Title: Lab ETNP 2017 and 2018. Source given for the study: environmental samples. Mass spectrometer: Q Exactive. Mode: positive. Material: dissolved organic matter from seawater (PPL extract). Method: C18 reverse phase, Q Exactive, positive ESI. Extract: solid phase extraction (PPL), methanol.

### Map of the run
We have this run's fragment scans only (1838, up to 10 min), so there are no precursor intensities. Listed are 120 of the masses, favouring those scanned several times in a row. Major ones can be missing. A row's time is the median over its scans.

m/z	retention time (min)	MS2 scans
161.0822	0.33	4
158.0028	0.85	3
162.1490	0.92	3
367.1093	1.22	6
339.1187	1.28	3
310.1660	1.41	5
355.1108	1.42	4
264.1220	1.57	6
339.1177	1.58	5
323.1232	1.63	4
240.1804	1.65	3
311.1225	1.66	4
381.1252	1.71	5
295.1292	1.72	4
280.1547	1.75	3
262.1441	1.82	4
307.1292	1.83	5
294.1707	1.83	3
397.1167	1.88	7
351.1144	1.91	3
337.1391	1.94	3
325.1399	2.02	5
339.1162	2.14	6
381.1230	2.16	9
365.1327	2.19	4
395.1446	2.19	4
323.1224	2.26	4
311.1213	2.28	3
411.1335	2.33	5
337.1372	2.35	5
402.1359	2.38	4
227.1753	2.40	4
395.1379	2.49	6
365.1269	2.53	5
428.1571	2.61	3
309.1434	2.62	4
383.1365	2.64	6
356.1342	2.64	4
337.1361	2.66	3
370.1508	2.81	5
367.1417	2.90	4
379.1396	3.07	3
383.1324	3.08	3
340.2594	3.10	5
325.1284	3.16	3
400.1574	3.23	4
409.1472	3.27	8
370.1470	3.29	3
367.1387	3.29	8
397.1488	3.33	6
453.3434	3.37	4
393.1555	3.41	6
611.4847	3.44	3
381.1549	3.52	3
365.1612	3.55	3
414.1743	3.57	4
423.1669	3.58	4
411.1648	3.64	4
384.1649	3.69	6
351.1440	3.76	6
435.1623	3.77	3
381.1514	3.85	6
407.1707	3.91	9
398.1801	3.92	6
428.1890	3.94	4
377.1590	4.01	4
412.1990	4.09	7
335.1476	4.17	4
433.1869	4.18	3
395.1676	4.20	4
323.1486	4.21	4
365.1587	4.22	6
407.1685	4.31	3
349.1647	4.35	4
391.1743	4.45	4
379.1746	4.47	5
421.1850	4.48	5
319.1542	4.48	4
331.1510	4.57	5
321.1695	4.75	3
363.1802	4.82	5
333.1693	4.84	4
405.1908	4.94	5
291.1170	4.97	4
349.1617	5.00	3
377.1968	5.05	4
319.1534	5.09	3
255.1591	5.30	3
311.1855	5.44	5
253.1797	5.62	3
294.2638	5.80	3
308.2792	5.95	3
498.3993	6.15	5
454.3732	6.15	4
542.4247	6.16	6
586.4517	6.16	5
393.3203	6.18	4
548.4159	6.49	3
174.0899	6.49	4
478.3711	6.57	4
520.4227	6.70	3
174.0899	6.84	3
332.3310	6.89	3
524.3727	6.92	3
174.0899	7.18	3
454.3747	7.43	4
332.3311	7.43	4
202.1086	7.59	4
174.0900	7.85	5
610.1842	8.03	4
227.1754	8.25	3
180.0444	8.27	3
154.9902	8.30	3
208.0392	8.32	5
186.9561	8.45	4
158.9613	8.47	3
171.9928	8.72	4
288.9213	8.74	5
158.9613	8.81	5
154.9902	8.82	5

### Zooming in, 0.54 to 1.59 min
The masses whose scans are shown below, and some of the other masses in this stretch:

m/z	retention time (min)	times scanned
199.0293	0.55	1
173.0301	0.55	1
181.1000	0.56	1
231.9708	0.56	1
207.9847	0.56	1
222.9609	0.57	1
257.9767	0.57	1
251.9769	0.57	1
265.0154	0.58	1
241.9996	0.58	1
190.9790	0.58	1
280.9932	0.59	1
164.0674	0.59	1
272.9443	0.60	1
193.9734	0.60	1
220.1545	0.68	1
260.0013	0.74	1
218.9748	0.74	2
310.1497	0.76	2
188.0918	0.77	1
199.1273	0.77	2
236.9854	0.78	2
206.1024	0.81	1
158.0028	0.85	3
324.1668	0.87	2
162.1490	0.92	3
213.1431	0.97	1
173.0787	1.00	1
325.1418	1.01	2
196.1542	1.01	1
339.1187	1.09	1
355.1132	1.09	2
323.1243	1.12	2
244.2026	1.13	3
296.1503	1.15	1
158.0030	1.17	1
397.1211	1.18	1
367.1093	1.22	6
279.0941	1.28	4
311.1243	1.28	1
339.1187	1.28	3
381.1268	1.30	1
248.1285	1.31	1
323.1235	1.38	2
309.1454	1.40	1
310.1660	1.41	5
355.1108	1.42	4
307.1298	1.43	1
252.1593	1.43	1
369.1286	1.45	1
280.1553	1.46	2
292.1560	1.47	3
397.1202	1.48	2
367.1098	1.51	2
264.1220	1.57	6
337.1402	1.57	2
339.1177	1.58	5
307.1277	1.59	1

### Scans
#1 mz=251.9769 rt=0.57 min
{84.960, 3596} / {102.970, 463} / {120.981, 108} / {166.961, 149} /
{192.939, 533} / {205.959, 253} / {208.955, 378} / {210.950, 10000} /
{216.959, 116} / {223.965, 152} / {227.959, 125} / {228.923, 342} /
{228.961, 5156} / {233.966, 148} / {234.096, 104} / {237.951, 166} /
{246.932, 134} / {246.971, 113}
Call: Reads as inorganic or metal-containing ion. (p = 0.65)

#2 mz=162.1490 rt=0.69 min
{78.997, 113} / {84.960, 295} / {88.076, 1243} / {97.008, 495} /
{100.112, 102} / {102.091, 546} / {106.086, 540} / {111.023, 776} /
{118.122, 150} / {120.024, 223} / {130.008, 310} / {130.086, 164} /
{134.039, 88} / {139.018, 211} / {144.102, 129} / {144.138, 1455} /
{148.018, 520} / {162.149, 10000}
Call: C8H20NO2+; most likely C8H19NO2 as [M+H]+. No structure assigned. (p = 0.83).
Possible structures (probability): 2-[butyl(2-hydroxyethyl)amino]ethanol, CCCCN(CCO)CCO as [M+H]+ 43% | octanoate, CCCCCCCC(=O)O as [M+NH4]+ 4% | not listed 53%
Annotated peaks: 162.149 C8H20NO2+ precursor | 144.138 C8H18NO+ (loss of H2O) | 118.122 C6H16NO+ (loss of C2H4O) | 106.086 C4H12NO2+ (loss of C4H8) | 102.091 C5H12NO+ (loss of C3H8O) | 100.112 C6H14N+ (loss of C2H6O2) | 88.076 C4H10NO+ (loss of C4H10O)

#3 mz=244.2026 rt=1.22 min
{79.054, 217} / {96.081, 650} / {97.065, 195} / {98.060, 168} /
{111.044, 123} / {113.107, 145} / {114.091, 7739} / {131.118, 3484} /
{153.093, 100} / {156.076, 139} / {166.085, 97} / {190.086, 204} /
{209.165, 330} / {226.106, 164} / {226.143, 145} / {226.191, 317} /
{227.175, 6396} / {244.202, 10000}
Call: The ion is C12H26N3O2+. (p = 1.00).
Annotated peaks: 244.202 C12H26N3O2+ precursor | 227.175 C12H23N2O2+ (loss of NH3) | 226.191 C12H24N3O+ (loss of H2O) | 209.165 C12H21N2O+ (loss of H2O + NH3) | 131.118 C6H15N2O+ | 114.091 C6H12NO+ | 96.081 C6H10N+

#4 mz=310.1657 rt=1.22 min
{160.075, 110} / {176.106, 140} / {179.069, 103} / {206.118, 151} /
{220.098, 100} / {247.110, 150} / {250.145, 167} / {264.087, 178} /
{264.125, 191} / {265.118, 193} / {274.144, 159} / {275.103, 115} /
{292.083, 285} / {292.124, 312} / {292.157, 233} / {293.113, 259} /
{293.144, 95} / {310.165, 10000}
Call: Tentative composition C16H24NO5+. Another ion of the same compound would help confirm this.

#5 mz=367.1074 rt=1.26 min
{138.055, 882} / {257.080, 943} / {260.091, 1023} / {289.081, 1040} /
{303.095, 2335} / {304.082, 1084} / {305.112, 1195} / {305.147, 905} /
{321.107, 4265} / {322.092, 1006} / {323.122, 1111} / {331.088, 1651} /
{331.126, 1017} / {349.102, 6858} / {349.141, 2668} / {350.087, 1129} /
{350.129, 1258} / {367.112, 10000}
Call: Small ions: 138.055 C7H8NO2+. No confident formula. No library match.

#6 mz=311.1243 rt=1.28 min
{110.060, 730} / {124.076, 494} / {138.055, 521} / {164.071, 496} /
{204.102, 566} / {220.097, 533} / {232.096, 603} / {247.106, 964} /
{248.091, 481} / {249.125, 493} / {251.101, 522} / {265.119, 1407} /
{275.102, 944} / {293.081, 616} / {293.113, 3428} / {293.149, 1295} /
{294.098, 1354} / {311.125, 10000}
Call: C14H19N2O6+; most likely C14H18N2O6 as [M+H]+. No structure assigned. (p = 0.85).
Annotated peaks: 311.125 C14H19N2O6+ precursor | 294.098 C14H16NO6+ (loss of NH3) | 293.113 C14H17N2O5+ (loss of H2O) | 275.102 C14H15N2O4+ (loss of 2 H2O) | 265.119 C13H17N2O4+ (loss of CH2O2) | 248.091 C13H14NO4+ (loss of CH5NO2) | 232.096 C13H14NO3+ (loss of CH5NO3) | 220.097 C12H14NO3+ (loss of C2H5NO3) | 204.102 C12H14NO2+ | 164.071 C9H10NO2+ | 138.055 C7H8NO2+ | 124.076 C7H10NO+ | 110.060 C6H8NO+

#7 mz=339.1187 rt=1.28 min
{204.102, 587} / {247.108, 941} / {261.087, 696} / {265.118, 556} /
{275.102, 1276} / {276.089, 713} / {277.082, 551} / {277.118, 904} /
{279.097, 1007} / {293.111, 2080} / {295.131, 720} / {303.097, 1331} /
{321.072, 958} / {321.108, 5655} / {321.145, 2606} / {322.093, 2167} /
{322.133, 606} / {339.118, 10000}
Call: C15H19N2O7+; most likely C15H18N2O7 as [M+H]+. No structure assigned. (p = 0.84).
Annotated peaks: 339.118 C15H19N2O7+ precursor | 322.093 C15H16NO7+ (loss of NH3) | 321.108 C15H17N2O6+ (loss of H2O) | 303.097 C15H15N2O5+ (loss of 2 H2O) | 279.097 C13H15N2O5+ (loss of C2H4O2) | 277.118 C14H17N2O4+ (loss of CH2O3) | 277.082 C13H13N2O5+ (loss of C2H6O2) | 275.102 C14H15N2O4+ (loss of CH2O2 + H2O) | 265.118 C13H17N2O4+ (loss of C2H2O3) | 261.087 C13H13N2O4+ (loss of C2H6O3) | 247.108 C13H15N2O3+ (loss of C2H4O4) | 204.102 C12H14NO2+

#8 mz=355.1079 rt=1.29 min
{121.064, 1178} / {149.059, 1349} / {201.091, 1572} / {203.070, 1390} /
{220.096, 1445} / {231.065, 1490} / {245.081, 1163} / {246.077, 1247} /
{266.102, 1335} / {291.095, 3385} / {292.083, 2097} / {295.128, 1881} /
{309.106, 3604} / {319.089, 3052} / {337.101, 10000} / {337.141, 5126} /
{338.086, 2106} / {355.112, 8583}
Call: No confident formula. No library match.

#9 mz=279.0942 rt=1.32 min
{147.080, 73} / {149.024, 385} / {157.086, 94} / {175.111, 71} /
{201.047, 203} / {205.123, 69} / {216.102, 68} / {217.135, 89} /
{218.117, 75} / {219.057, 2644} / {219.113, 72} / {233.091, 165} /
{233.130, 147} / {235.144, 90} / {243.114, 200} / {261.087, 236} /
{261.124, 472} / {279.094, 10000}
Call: Tentative composition C18H16OP+.

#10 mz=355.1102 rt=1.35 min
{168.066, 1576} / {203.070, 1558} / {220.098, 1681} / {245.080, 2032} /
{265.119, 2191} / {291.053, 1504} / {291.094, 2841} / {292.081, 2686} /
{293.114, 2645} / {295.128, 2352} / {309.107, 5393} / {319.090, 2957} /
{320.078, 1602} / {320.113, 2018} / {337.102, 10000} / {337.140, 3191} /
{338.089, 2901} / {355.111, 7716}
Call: Losses from the precursor: 2 H2O to 319.090, CH2O2 + H2O to 291.094. Small ions: 168.066 C8H10NO3+. No confident formula. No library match.

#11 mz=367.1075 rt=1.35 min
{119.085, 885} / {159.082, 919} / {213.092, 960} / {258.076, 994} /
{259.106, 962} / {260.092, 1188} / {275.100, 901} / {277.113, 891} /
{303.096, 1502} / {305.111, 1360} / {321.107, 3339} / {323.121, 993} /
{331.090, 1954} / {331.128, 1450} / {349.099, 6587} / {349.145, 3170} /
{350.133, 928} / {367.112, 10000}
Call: Small ions: 119.085 C9H11+. No confident formula. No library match.

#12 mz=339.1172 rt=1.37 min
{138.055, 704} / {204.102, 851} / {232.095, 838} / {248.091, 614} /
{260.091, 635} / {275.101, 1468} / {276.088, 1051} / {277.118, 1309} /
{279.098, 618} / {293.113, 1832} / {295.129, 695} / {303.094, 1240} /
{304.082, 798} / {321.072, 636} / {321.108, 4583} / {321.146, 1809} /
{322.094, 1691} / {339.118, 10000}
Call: C15H19N2O7+; most likely C15H18N2O7 as [M+H]+. No structure assigned. (p = 0.85).
Annotated peaks: 339.118 C15H19N2O7+ precursor | 321.108 C15H17N2O6+ (loss of H2O) | 304.082 C15H14NO6+ (loss of H2O + NH3) | 295.129 C14H19N2O5+ (loss of CO2) | 293.113 C14H17N2O5+ (loss of CH2O2) | 279.098 C13H15N2O5+ (loss of C2H4O2) | 277.118 C14H17N2O4+ (loss of CH2O3) | 276.088 C14H14NO5+ (loss of CH5NO2) | 275.101 C11H17NO7+• | 260.091 C14H14NO4+ (loss of CH5NO3) | 248.091 C13H14NO4+ (loss of C2H5NO3) | 204.102 C12H14NO2+ | 138.055 C7H8NO2+

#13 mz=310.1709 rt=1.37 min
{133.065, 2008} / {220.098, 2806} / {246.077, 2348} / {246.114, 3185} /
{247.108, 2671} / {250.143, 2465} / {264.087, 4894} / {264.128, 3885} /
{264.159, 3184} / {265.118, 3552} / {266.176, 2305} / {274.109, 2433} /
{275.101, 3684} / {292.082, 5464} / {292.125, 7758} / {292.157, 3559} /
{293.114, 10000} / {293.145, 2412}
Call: Losses from the precursor: NH3 to 293.145, C2H6O to 264.128. No confident formula. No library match.

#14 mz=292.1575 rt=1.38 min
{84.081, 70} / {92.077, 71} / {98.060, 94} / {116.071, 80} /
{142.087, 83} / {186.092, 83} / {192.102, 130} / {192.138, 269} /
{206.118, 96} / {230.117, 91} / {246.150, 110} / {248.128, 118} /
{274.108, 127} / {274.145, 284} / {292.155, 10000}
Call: Small ions: 98.060 C5H8NO+, 84.081 C5H10N+. Possible markers: 84.081 (lysine or pipecolate immonium). No confident formula. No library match.

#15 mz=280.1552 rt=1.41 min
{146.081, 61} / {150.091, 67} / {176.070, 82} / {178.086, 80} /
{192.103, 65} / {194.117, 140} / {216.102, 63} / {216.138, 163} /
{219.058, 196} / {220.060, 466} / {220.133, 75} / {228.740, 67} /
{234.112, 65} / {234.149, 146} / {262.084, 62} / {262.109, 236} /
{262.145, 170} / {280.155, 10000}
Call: Tentative composition C15H22NO4+.

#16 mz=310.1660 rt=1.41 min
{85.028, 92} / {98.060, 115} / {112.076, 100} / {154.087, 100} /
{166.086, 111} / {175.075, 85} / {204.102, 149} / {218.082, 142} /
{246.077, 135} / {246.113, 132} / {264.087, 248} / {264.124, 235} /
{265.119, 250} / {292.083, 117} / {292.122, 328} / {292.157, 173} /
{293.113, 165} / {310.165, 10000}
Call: Losses from the precursor: C2H6O to 264.124. Small ions: 154.087 C8H12NO2+, 112.076 C6H10NO+, 85.028 C4H5O2+. No confident formula. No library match.

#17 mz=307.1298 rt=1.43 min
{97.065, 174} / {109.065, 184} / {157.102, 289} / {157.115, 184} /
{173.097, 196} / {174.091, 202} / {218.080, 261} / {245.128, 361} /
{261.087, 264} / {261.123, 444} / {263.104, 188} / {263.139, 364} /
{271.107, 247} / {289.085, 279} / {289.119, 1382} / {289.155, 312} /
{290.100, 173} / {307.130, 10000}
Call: Tentative composition C15H19N2O5+. A better scan would help confirm this. (p = 0.81).
Annotated peaks: 307.130 C15H19N2O5+ precursor | 289.119 C15H17N2O4+ (loss of H2O) | 271.107 C15H15N2O3+ (loss of 2 H2O) | 263.139 C14H19N2O3+ (loss of CO2) | 261.123 C14H17N2O3+ (loss of CH2O2) | 261.087 C13H13N2O4+ (loss of C2H6O) | 245.128 C14H17N2O2+ (loss of CH2O3) | 174.091 C11H12NO+ | 173.097 C12H13O+ | 157.102 C12H13+ | 109.065 C7H9O+ | 97.065 C6H9O+

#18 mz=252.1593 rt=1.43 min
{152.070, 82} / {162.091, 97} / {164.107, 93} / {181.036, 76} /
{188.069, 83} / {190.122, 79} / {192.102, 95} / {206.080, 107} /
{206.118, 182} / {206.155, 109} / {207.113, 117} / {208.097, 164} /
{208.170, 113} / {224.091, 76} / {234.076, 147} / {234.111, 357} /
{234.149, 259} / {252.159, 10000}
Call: Tentative composition C14H22NO3+. A better scan would help confirm this. (p = 0.79).
Annotated peaks: 252.159 C14H22NO3+ precursor | 234.149 C14H20NO2+ (loss of H2O) | 208.170 C13H22NO+ (loss of CO2) | 208.097 C11H14NO3+ (loss of C3H8) | 206.155 C13H20NO+ (loss of CH2O2) | 206.118 C12H16NO2+ (loss of C2H6O) | 192.102 C11H14NO2+ (loss of C3H8O) | 190.122 C12H16NO+ (loss of C2H6O2) | 164.107 C10H14NO+ (loss of C4H8O2) | 162.091 C10H12NO+ (loss of C4H10O2) | 152.070 C8H10NO2+

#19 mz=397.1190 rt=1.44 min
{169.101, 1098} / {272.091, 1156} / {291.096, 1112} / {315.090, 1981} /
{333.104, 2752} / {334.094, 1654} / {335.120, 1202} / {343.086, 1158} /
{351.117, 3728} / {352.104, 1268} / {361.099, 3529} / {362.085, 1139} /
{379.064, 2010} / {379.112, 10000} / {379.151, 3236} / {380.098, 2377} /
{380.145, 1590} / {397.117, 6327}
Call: Losses from the precursor: 2 H2O to 361.099, CH2O2 + H2O to 333.104. Small ions: 169.101 C13H13+. No confident formula. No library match.

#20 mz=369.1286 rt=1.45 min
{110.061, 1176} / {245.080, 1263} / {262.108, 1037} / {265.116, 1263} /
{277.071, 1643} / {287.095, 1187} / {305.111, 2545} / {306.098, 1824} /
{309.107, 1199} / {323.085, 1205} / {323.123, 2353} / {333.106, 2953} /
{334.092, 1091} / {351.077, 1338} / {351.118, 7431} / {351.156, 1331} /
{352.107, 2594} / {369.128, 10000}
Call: Losses from the precursor: H2O to 351.118, H2O + NH3 to 334.092, CH2O2 to 323.123, C2H4O2 to 309.107. Small ions: 110.061 C6H8NO+. No confident formula. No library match.

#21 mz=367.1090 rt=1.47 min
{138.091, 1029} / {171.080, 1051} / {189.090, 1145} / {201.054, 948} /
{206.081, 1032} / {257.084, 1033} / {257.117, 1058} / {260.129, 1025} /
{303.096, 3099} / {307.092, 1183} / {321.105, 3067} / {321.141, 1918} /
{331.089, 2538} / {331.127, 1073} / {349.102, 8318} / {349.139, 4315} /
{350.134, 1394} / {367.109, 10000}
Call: Losses from the precursor: 2 H2O to 331.089. Small ions: 138.091 C8H12NO+. No confident formula. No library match.

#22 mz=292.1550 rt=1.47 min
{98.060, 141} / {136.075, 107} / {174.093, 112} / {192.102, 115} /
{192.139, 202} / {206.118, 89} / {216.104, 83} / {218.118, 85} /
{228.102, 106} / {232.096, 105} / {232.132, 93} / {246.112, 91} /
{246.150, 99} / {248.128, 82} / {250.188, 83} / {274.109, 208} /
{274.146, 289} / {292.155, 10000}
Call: The ion is C16H22NO4+. A better scan would help confirm this. (p = 0.96).
Annotated peaks: 292.155 C16H22NO4+ precursor | 248.128 C14H18NO3+ (loss of C2H4O) | 246.150 C15H20NO2+ (loss of CH2O2) | 246.112 C14H16NO3+ (loss of C2H6O) | 228.102 C14H14NO2+ | 218.118 C13H16NO2+ (loss of C3H6O2) | 206.118 C12H16NO2+ (loss of C4H6O2) | 192.139 C12H18NO+ | 192.102 C11H14NO2+ | 136.075 C8H10NO+ | 98.060 C5H8NO+

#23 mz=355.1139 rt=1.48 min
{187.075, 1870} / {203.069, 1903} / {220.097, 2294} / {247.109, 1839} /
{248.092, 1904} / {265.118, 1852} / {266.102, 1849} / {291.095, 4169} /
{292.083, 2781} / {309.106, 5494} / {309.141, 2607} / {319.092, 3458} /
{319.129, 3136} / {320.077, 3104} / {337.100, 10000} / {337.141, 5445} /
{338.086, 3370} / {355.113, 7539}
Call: Losses from the precursor: H2O + NH3 to 320.077, 2 H2O to 319.092. No confident formula. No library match.

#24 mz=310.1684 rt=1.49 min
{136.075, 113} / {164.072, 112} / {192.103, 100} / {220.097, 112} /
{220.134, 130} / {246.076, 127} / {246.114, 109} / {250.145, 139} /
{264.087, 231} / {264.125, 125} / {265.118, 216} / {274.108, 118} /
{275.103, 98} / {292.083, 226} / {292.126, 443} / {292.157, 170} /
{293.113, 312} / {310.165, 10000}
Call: Losses from the precursor: H2O to 292.157. No confident formula. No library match.

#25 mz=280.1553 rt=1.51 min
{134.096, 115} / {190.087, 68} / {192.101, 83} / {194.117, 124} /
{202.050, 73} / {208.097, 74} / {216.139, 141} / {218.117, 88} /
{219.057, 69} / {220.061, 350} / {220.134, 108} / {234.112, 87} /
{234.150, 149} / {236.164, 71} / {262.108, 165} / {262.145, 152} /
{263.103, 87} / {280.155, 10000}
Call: Tentative composition C15H22NO4+. (p = 0.58).
Annotated peaks: 280.155 C15H22NO4+ precursor | 262.145 C15H20NO3+ (loss of H2O) | 236.164 C14H22NO2+ (loss of CO2) | 234.150 C14H20NO2+ (loss of CH2O2) | 234.112 C13H16NO3+ (loss of C2H6O) | 220.134 C13H18NO2+ (loss of C2H4O2) | 218.117 C13H16NO2+ (loss of C2H6O2) | 216.139 C14H18NO+ (loss of CH2O2 + H2O) | 208.097 C11H14NO3+ (loss of C4H8O) | 192.101 C11H14NO2+ (loss of C4H8O2) | 190.087 C11H12NO2+ (loss of C4H10O2) | 134.096 C9H12N+

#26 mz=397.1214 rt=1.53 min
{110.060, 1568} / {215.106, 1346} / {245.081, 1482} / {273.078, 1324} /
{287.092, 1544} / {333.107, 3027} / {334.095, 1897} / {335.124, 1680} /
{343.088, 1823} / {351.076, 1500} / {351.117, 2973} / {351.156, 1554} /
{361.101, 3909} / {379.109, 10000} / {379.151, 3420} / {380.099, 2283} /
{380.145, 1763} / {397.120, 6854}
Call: Losses from the precursor: 2 H2O to 361.101, CH2O2 to 351.117. Small ions: 110.060 C6H8NO+. No confident formula. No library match.

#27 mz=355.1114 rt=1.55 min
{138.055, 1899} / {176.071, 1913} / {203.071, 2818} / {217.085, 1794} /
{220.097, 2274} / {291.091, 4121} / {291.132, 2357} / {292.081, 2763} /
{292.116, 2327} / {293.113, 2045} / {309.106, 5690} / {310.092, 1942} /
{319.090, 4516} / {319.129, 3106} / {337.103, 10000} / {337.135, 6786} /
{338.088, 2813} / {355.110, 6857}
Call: C15H19N2O8+; most likely C15H18N2O8 as [M+H]+. No structure assigned. (p = 0.82).
Annotated peaks: 355.110 C15H19N2O8+ precursor | 338.088 C15H16NO8+ (loss of NH3) | 337.103 C15H17N2O7+ (loss of H2O) | 310.092 C14H16NO7+ (loss of CH3NO) | 293.113 C14H17N2O5+ (loss of CH2O3) | 292.081 C14H14NO6+ (loss of CH5NO2) | 220.097 C12H14NO3+ | 176.071 C10H10NO2+ | 138.055 C7H8NO2+

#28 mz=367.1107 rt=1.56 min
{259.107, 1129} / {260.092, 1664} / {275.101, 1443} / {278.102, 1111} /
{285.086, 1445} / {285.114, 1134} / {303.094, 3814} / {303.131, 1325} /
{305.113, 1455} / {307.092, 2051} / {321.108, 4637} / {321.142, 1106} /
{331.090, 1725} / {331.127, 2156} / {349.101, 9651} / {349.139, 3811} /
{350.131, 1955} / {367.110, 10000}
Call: Losses from the precursor: H2O to 349.101, 2 H2O to 331.090, CH2O2 + H2O to 303.094. No confident formula. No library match.

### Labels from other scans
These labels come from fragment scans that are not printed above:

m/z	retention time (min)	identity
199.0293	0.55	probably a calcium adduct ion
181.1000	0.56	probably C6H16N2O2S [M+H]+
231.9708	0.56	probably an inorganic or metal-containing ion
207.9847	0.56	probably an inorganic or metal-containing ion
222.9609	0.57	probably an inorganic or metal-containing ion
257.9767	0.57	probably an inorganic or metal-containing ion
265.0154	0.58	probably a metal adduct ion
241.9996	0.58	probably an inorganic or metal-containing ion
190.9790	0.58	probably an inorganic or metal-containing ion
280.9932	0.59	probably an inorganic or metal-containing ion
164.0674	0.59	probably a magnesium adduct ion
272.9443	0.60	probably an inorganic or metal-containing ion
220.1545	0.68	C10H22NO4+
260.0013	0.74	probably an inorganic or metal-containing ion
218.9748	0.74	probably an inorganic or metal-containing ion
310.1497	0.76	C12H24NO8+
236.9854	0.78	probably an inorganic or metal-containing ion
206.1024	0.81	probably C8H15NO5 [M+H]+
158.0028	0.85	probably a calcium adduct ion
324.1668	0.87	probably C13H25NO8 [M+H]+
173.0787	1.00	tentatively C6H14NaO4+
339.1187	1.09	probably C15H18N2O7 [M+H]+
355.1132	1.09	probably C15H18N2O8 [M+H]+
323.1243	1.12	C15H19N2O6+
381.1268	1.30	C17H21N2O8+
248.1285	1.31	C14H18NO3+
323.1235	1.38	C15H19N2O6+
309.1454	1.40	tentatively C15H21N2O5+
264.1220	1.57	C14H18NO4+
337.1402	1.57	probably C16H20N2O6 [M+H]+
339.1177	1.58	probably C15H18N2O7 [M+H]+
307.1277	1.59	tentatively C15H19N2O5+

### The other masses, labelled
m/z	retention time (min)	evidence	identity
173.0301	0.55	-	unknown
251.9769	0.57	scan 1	probably an inorganic or metal-containing ion
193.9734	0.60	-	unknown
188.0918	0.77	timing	probably [M+H-H2O]+ of the molecule that gives 206.1024 (C8H15NO5)
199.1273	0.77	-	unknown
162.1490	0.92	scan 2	probably C8H19NO2 [M+H]+
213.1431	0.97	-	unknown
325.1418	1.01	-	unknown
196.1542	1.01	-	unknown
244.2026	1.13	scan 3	C12H26N3O2+
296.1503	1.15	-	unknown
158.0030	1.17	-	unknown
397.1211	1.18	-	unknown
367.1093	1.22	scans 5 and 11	unknown
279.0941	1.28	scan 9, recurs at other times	tentatively C18H16OP+ (perhaps background, or a peak's tail)
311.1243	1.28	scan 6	probably C14H18N2O6 [M+H]+
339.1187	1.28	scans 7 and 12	probably C15H18N2O7 [M+H]+
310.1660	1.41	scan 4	tentatively C16H24NO5+
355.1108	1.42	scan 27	probably C15H18N2O8 [M+H]+
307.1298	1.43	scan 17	tentatively C15H19N2O5+
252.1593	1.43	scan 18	tentatively C14H22NO3+
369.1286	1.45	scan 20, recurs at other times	unknown (perhaps background, or a peak's tail)
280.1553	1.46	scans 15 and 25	tentatively C15H22NO4+
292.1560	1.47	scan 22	probably C16H22NO4+
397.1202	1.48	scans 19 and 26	unknown
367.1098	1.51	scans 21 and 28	unknown

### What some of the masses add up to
- At 0.81 min, 2 masses probably come from one molecule, C8H15NO5: 206.1024 [M+H]+ and 188.0918 [M+H-H2O]+.